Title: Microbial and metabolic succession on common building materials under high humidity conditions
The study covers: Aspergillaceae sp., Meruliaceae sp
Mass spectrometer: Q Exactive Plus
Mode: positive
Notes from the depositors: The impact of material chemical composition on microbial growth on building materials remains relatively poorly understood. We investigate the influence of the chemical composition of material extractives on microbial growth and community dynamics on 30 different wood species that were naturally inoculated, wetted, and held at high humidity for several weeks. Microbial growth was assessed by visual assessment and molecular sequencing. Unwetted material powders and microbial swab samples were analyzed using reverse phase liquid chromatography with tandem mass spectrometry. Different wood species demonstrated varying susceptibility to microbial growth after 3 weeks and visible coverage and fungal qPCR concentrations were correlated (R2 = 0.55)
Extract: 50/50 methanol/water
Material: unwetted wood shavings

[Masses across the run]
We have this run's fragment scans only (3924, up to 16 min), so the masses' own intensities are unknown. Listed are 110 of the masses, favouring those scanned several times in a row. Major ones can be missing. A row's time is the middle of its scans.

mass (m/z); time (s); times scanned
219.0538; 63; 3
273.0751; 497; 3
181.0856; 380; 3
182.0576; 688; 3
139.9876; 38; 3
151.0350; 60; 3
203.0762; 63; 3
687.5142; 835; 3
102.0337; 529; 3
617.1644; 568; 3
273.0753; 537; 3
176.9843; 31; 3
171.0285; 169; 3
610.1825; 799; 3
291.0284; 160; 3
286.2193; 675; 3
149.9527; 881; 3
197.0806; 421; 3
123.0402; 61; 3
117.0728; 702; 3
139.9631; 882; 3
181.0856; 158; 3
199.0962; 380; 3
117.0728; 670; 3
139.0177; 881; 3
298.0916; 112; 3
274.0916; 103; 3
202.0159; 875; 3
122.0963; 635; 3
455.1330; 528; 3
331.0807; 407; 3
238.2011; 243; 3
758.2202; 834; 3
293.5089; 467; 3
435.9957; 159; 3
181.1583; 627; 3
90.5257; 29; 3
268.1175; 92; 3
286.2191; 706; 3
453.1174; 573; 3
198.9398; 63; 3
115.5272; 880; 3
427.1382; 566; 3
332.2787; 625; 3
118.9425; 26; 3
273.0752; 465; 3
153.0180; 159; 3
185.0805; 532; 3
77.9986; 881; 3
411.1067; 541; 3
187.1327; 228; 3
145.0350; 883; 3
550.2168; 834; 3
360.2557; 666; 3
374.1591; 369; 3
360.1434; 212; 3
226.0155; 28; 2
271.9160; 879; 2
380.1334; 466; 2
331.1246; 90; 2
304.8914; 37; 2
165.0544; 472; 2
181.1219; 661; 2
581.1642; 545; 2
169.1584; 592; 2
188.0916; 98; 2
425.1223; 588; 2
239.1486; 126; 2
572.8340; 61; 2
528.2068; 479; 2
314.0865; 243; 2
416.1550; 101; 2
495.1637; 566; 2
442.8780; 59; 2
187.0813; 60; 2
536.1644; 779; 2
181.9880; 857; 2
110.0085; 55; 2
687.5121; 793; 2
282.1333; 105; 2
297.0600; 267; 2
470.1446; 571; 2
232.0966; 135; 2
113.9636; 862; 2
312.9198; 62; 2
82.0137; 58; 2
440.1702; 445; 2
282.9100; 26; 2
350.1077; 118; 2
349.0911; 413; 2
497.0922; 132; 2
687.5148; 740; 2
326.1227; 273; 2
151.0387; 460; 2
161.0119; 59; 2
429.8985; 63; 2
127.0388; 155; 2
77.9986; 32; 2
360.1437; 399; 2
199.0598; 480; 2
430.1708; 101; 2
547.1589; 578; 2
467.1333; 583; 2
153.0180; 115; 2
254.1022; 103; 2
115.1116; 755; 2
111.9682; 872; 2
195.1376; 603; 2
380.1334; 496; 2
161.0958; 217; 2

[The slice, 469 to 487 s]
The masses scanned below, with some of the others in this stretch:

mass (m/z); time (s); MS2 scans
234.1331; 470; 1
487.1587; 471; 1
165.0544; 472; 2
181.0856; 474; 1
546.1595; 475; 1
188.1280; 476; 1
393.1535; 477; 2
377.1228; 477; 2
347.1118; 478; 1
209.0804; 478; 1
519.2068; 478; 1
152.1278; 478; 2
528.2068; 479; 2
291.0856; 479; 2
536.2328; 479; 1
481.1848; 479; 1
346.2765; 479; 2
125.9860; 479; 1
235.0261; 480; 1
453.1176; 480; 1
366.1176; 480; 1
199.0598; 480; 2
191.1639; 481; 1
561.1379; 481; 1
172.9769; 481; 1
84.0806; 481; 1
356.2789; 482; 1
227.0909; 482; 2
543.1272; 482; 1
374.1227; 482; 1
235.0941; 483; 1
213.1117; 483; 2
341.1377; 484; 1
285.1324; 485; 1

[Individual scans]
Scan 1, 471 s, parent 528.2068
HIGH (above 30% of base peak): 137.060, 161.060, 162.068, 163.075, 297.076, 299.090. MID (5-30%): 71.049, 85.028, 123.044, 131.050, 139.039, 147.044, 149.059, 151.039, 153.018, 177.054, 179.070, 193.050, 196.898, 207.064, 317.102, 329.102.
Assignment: Likely formula C24H30O12 ([M+NH4]+, ion C24H34NO12+). Confidence 0.99.
Ranked candidates for C24H30O12 [M+NH4]+: COc1cc(C(=O)O)ccc1OC(CO)C(O)c1ccc(OC2OC(C)C(O)C(O)C2O)c(OC)c1 (in silico): 0.10 | something else: 0.90
Peaks: 317.102: C17H17O6+ | 207.064: C11H11O4+ | 193.050: C10H9O4+ | 179.070: C10H11O3+ | 177.054: C10H9O3+ | 163.075: C10H11O2+ | 162.068: C10H10O2+• | 161.060: C10H9O2+ | 153.018: C7H5O4+ | 151.039: C8H7O3+ | 149.059: C9H9O2+ | 147.044: C9H7O2+ | 139.039: C7H7O3+ | 137.060: C8H9O2+ | 131.050: C9H7O+ | 123.044: C7H7O2+ | 85.028: C4H5O2+ | 71.049: C4H7O+

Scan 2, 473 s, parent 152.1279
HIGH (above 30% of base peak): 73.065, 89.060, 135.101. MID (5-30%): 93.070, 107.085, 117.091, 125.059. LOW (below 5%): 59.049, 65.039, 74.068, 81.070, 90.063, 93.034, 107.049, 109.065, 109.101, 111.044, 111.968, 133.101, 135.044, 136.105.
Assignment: Tentatively 2-(2-Ethoxyethoxy)ethanol, CCOCCOCCO (C6H14O3, [M+NH4]+). Confidence 0.54. Class: Organooxygen compounds.
Ranked candidates for C6H14O3 [M+NH4]+: 2-(2-Ethoxyethoxy)ethanol, CCOCCOCCO: 0.54 | something else: 0.46
Peaks: 135.101: C6H15O3+ (loss of NH3) | 117.091: C6H13O2+ (loss of H2O + NH3) | 89.060: C4H9O2+ | 73.065: C4H9O+ | 59.049: C3H7O+

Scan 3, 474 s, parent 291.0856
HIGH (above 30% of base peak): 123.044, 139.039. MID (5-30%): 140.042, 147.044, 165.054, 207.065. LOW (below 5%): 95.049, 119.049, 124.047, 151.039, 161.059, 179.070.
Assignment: [M+H]+ of epicatechin (C15H14O6); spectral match. Oc1cc(O)c2c(c1)OC(c1ccc(O)c(O)c1)C(O)C2 The isomer 3`,4,4`,5,7-Pentahydroxyflavan (Oc1cc(O)c2c(c1)OC(c1ccc(O)c(O)c1)CC2O) fits about as well. Class: Flavonoids.
Peaks: 207.065: C11H11O4+ (loss of C4H4O2) | 179.070: C10H11O3+ | 165.054: C9H9O3+ | 161.059: C10H9O2+ | 151.039: C8H7O3+ | 147.044: C9H7O2+ | 139.039: C7H7O3+ | 123.044: C7H7O2+ | 119.049: C8H7O+ | 95.049: C6H7O+

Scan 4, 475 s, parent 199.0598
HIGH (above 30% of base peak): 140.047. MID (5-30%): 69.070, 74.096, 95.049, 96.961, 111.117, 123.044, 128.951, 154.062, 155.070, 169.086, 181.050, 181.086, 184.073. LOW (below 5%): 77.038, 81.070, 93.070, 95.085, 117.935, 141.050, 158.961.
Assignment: Likely formula C9H10O5 ([M+H]+, ion C9H11O5+). Confidence 0.97.
Ranked candidates for C9H10O5 [M+H]+: Syringic acid, COc1cc(C(=O)O)cc(OC)c1O: 0.16 | 3-Hydroxy-4,5-dimethoxybenzoic acid, COc1cc(C(=O)O)cc(O)c1OC: 0.14 | something else: 0.70
Peaks: 181.050: C9H9O4+ (loss of H2O) | 155.070: C8H11O3+ (loss of CO2) | 154.062: C8H10O3+• | 140.047: C7H8O3+• | 123.044: C7H7O2+ (loss of C2H4O3) | 95.049: C6H7O+ | 69.070: C5H9+

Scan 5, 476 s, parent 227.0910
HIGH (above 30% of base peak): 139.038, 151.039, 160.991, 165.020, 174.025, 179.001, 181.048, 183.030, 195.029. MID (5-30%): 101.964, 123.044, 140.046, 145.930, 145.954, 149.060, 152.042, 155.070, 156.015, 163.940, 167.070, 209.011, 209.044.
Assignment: Likely formula C11H14O5 ([M+H]+, ion C11H15O5+).

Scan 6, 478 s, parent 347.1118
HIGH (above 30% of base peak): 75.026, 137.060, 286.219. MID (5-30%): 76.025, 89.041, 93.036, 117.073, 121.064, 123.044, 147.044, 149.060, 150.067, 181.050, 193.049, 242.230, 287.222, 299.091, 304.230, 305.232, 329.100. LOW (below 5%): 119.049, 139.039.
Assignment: Likely formula C18H18O7 ([M+H]+, ion C18H19O7+). Much of the strong signal is not assigned to this ion.

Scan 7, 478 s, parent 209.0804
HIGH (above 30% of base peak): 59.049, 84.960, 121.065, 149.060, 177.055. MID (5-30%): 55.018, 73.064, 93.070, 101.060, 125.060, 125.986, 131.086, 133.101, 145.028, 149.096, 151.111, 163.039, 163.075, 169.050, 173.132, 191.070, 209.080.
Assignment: The ion is C11H13O4+. Confidence 1.00.
Ranked candidates for C11H12O4 [M+H]+: Sinapaldehyde, COc1cc(C=CC=O)cc(OC)c1O: 0.19 | Methyl ferulate, COC(=O)C=Cc1ccc(O)c(OC)c1: 0.06 | something else: 0.75
Peaks: 209.080: precursor | 191.070: C11H11O3+ (loss of H2O) | 177.055: C10H9O3+ (loss of CH4O) | 169.050: C8H9O4+ (loss of C3H4) | 163.075: C10H11O2+ (loss of CH2O2) | 163.039: C9H7O3+ (loss of C2H6O) | 149.060: C9H9O2+ (loss of C2H4O2) | 145.028: C9H5O2+ | 131.086: C10H11+ (loss of CH2O4) | 125.060: C7H9O2+ (loss of C4H4O2) | 121.065: C8H9O+ (loss of C3H4O3) | 101.060: C5H9O2+ | 93.070: C7H9+ | 73.064: C4H9O+ | 59.049: C3H7O+ | 55.018: C3H3O+

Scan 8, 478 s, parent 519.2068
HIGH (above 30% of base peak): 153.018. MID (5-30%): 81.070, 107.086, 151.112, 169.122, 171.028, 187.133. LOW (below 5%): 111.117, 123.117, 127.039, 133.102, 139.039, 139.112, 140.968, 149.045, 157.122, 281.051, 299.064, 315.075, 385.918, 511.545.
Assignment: Likely formula C23H34O13 ([M+H]+, ion C23H35O13+). Confidence 0.91.
Peaks: 187.133: C10H19O3+ | 171.028: C7H7O5+ | 169.122: C10H17O2+ | 157.122: C9H17O2+ | 153.018: C7H5O4+ | 151.112: C10H15O+ | 127.039: C6H7O3+ | 123.117: C9H15+ | 107.086: C8H11+ | 81.070: C6H9+

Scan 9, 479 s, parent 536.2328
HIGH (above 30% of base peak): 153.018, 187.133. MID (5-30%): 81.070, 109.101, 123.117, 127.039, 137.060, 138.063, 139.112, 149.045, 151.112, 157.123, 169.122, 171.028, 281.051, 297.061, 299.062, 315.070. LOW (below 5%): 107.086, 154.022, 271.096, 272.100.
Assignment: Comes out with scan 8, and together they fit one molecule, C23H34O13, as [M+H]+ there and [M+NH4]+ here. That would make the ion C23H38NO13+.
Peaks: 315.070: C13H15O9+ | 299.062: C9H15O11+ | 281.051: C12H11NO7+• | 271.096: C16H15O4+ | 187.133: C10H19O3+ | 171.028: C7H7O5+ | 169.122: C10H17O2+ | 153.018: C7H5O4+ | 151.112: C10H15O+ | 149.045: C5H9O5+ | 139.112: C9H15O+ | 137.060: C8H9O2+ | 127.039: C6H7O3+ | 123.117: C9H15+ | 109.101: C8H13+ | 81.070: C6H9+

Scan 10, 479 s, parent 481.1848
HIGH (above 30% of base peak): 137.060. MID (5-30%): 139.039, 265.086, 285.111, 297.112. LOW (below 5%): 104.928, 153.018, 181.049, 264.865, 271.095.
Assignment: Best ion formula, uncertain: C27H29O8+. Confidence 0.86.
Peaks: 297.112: C18H17O4+ | 285.111: C17H17O4+ | 265.086: C17H13O3+ | 139.039: C7H7O3+ | 137.060: C8H9O2+

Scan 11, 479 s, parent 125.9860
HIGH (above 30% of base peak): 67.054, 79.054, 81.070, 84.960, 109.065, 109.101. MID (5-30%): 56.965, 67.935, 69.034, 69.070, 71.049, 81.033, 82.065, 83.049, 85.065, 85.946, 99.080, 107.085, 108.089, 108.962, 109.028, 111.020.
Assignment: No confident formula. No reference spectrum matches.

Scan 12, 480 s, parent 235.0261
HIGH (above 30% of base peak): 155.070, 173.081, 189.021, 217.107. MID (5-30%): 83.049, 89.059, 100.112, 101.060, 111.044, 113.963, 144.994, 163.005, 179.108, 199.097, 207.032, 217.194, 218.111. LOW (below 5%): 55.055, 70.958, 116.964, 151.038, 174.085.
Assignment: Losses from the precursor: CO to 207.032, CH2O2 to 189.021, SO3 to 155.070. Fragments with one fitting formula: 155.070 C8H11O3+, 111.044 C6H7O2+, 101.060 C5H9O2+, 89.059 C4H9O2+, 83.049 C5H7O+. No confident formula. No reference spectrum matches.

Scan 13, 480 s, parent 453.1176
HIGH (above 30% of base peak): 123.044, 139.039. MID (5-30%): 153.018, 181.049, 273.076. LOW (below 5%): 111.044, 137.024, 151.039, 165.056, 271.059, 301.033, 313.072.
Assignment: Best ion formula, uncertain: C24H21O9+. Confidence 0.83. Class: Flavonoids.
Peaks: 273.076: C15H13O5+ | 181.049: C9H9O4+ | 153.018: C7H5O4+ | 151.039: C8H7O3+ | 139.039: C7H7O3+ | 123.044: C7H7O2+

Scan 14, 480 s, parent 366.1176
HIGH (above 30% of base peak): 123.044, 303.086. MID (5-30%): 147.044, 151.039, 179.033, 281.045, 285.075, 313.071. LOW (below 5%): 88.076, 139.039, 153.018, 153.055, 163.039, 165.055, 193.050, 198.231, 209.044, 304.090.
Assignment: Likely formula C17H16O8 ([M+NH4]+, ion C17H20NO8+). Confidence 0.97.
Peaks: 313.071: C17H13O6+ (loss of 2 H2O + NH3) | 303.086: C16H15O6+ (loss of CH5NO2) | 285.075: C16H13O5+ | 179.033: C9H7O4+ | 165.055: C9H9O3+ | 163.039: C9H7O3+ | 151.039: C8H7O3+ | 147.044: C9H7O2+ | 139.039: C7H7O3+ | 123.044: C7H7O2+

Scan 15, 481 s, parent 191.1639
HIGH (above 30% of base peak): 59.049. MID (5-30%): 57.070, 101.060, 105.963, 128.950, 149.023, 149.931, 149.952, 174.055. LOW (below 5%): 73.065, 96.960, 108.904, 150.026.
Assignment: Likely formula C10H22O3 ([M+H]+, ion C10H23O3+). Confidence 0.79.
Ranked candidates for C10H22O3 [M+H]+: 1-(1-butoxypropan-2-yloxy)propan-2-ol, CCCCOCC(C)OCC(C)O: 0.18 | 2-(2-butoxypropoxy)propan-1-ol, CCCCOC(C)COC(C)CO: 0.05 | something else: 0.77
Peaks: 101.060: C5H9O2+ | 59.049: C3H7O+ | 57.070: C4H9+

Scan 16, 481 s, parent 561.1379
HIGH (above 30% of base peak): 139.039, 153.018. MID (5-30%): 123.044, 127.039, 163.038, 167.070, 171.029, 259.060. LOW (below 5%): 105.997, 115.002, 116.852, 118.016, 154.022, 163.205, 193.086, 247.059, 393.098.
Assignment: Best ion formula, uncertain: C30H25O11+. Confidence 0.84.
Peaks: 259.060: C14H11O5+ | 171.029: C7H7O5+ | 167.070: C9H11O3+ | 163.038: C9H7O3+ | 153.018: C7H5O4+ | 139.039: C7H7O3+ | 127.039: C6H7O3+ | 123.044: C7H7O2+

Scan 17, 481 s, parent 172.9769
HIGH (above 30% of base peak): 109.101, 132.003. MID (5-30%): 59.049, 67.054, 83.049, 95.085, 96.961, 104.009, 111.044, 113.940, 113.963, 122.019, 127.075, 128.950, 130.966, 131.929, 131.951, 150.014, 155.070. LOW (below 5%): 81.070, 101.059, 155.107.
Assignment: Reads as inorganic or metal-containing ion. Confidence 0.80.

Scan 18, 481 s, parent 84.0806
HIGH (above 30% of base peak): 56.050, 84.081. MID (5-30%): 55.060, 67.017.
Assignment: Likely formula C5H9N ([M+H]+, ion C5H10N+).

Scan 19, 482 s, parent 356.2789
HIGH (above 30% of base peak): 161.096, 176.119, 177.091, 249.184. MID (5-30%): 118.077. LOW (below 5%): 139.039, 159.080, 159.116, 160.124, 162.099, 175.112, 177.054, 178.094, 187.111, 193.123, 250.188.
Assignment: Tentatively 1,4-bis(2-tert-butylperoxypropan-2-yl)benzene, CC(C)(C)OOC(C)(C)c1ccc(C(C)(C)OOC(C)(C)C)cc1 (C20H34O4, [M+NH4]+). Confidence 0.57.
Ranked candidates for C20H34O4 [M+NH4]+: 1,4-bis(2-tert-butylperoxypropan-2-yl)benzene, CC(C)(C)OOC(C)(C)c1ccc(C(C)(C)OOC(C)(C)C)cc1: 0.57 | something else: 0.43
Peaks: 177.091: C11H13O2+ | 176.119: C12H16O+• | 175.112: C12H15O+ | 161.096: C11H13O+ | 118.077: C9H10+•

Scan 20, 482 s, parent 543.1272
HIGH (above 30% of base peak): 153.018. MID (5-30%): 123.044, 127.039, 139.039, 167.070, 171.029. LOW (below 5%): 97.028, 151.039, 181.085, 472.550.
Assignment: Likely formula C30H22O10 ([M+H]+, ion C30H23O10+). Confidence 0.74.
Peaks: 171.029: C7H7O5+ | 167.070: C9H11O3+ | 153.018: C7H5O4+ | 139.039: C7H7O3+ | 127.039: C6H7O3+ | 123.044: C7H7O2+

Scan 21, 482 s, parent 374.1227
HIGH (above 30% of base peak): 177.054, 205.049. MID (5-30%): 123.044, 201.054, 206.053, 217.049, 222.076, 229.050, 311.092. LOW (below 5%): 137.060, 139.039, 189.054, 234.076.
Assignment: The ion is C19H20NO7+. Confidence 1.00. Class: Flavonoids.
Ranked candidates for C19H19NO7 [M+H]+: 6-(2-Pyrrolidinone-5-yl)-(-)-epicatechin, O=C1CCC(c2c(O)cc3c(c2O)CC(O)C(c2ccc(O)c(O)c2)O3)N1: 0.16 | 8-(2-Pyrrolidinone-5-yl)-(-)-epicatechin, O=C1CCC(c2c(O)cc(O)c3c2OC(c2ccc(O)c(O)c2)C(O)C3)N1: 0.11 | something else: 0.73
Peaks: 311.092: C18H15O5+ (loss of CH5NO2) | 234.076: C12H12NO4+ | 229.050: C13H9O4+ | 222.076: C11H12NO4+ | 217.049: C12H9O4+ | 205.049: C11H9O4+ | 201.054: C12H9O3+ | 189.054: C11H9O3+ | 177.054: C10H9O3+ | 123.044: C7H7O2+

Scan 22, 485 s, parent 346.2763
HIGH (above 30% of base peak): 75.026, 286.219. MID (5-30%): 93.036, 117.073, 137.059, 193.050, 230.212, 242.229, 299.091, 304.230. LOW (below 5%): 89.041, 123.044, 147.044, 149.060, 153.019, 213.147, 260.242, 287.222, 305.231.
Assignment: Losses from the precursor: C3H6 to 304.230. Candidate ion formulas, none certain: C19H40NO2S+ 0.10. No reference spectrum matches.

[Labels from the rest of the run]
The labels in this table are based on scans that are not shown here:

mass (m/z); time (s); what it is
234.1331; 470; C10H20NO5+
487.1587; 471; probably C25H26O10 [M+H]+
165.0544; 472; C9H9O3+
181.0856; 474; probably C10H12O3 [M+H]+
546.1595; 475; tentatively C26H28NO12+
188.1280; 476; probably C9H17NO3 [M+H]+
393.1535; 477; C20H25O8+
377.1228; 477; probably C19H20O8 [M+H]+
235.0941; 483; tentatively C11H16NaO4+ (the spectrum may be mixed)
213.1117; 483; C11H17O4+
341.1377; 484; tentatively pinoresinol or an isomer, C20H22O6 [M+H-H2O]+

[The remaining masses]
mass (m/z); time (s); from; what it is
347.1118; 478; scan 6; probably C18H18O7 [M+H]+ (the spectrum may be mixed)
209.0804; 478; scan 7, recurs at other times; C11H13O4+ (perhaps background, or a peak's tail)
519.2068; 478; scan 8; probably C23H34O13 [M+H]+
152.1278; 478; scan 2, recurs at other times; tentatively 2-(2-Ethoxyethoxy)ethanol, C6H14O3 [M+NH4]+, usually a lab contaminant (perhaps background, or a peak's tail)
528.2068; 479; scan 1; probably C24H30O12 [M+NH4]+
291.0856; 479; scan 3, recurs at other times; putatively epicatechin or an isomer, C15H14O6 [M+H]+ (perhaps background, or a peak's tail)
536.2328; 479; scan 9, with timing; probably [M+NH4]+ of the molecule that gives 519.2068 (C23H34O13)
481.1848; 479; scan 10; tentatively C27H29O8+
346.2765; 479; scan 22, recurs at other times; unknown (perhaps background, or a peak's tail)
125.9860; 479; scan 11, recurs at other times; unknown (perhaps background, or a peak's tail)
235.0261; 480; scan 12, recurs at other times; unknown (perhaps background, or a peak's tail)
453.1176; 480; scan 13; tentatively C24H21O9+
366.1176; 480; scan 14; probably C17H16O8 [M+NH4]+
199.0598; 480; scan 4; probably C9H10O5 [M+H]+
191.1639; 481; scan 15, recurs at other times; probably C10H22O3 [M+H]+ (perhaps background, or a peak's tail)
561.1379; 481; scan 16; tentatively C30H25O11+
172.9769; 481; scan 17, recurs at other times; probably an inorganic or metal-containing ion (perhaps background, or a peak's tail)
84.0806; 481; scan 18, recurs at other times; probably C5H9N [M+H]+ (perhaps background, or a peak's tail)
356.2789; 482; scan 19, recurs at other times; tentatively 1,4-bis(2-tert-butylperoxypropan-2-yl)benzene, C20H34O4 [M+NH4]+, usually a lab contaminant (perhaps background, or a peak's tail)
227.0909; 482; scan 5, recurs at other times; probably C11H14O5 [M+H]+ (perhaps background, or a peak's tail)
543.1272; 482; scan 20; probably C30H22O10 [M+H]+
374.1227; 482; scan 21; C19H20NO7+
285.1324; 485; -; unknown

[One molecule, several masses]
- At 478 s, 2 masses probably come from one molecule, C23H34O13: 519.2068 [M+H]+ and 536.2328 [M+NH4]+.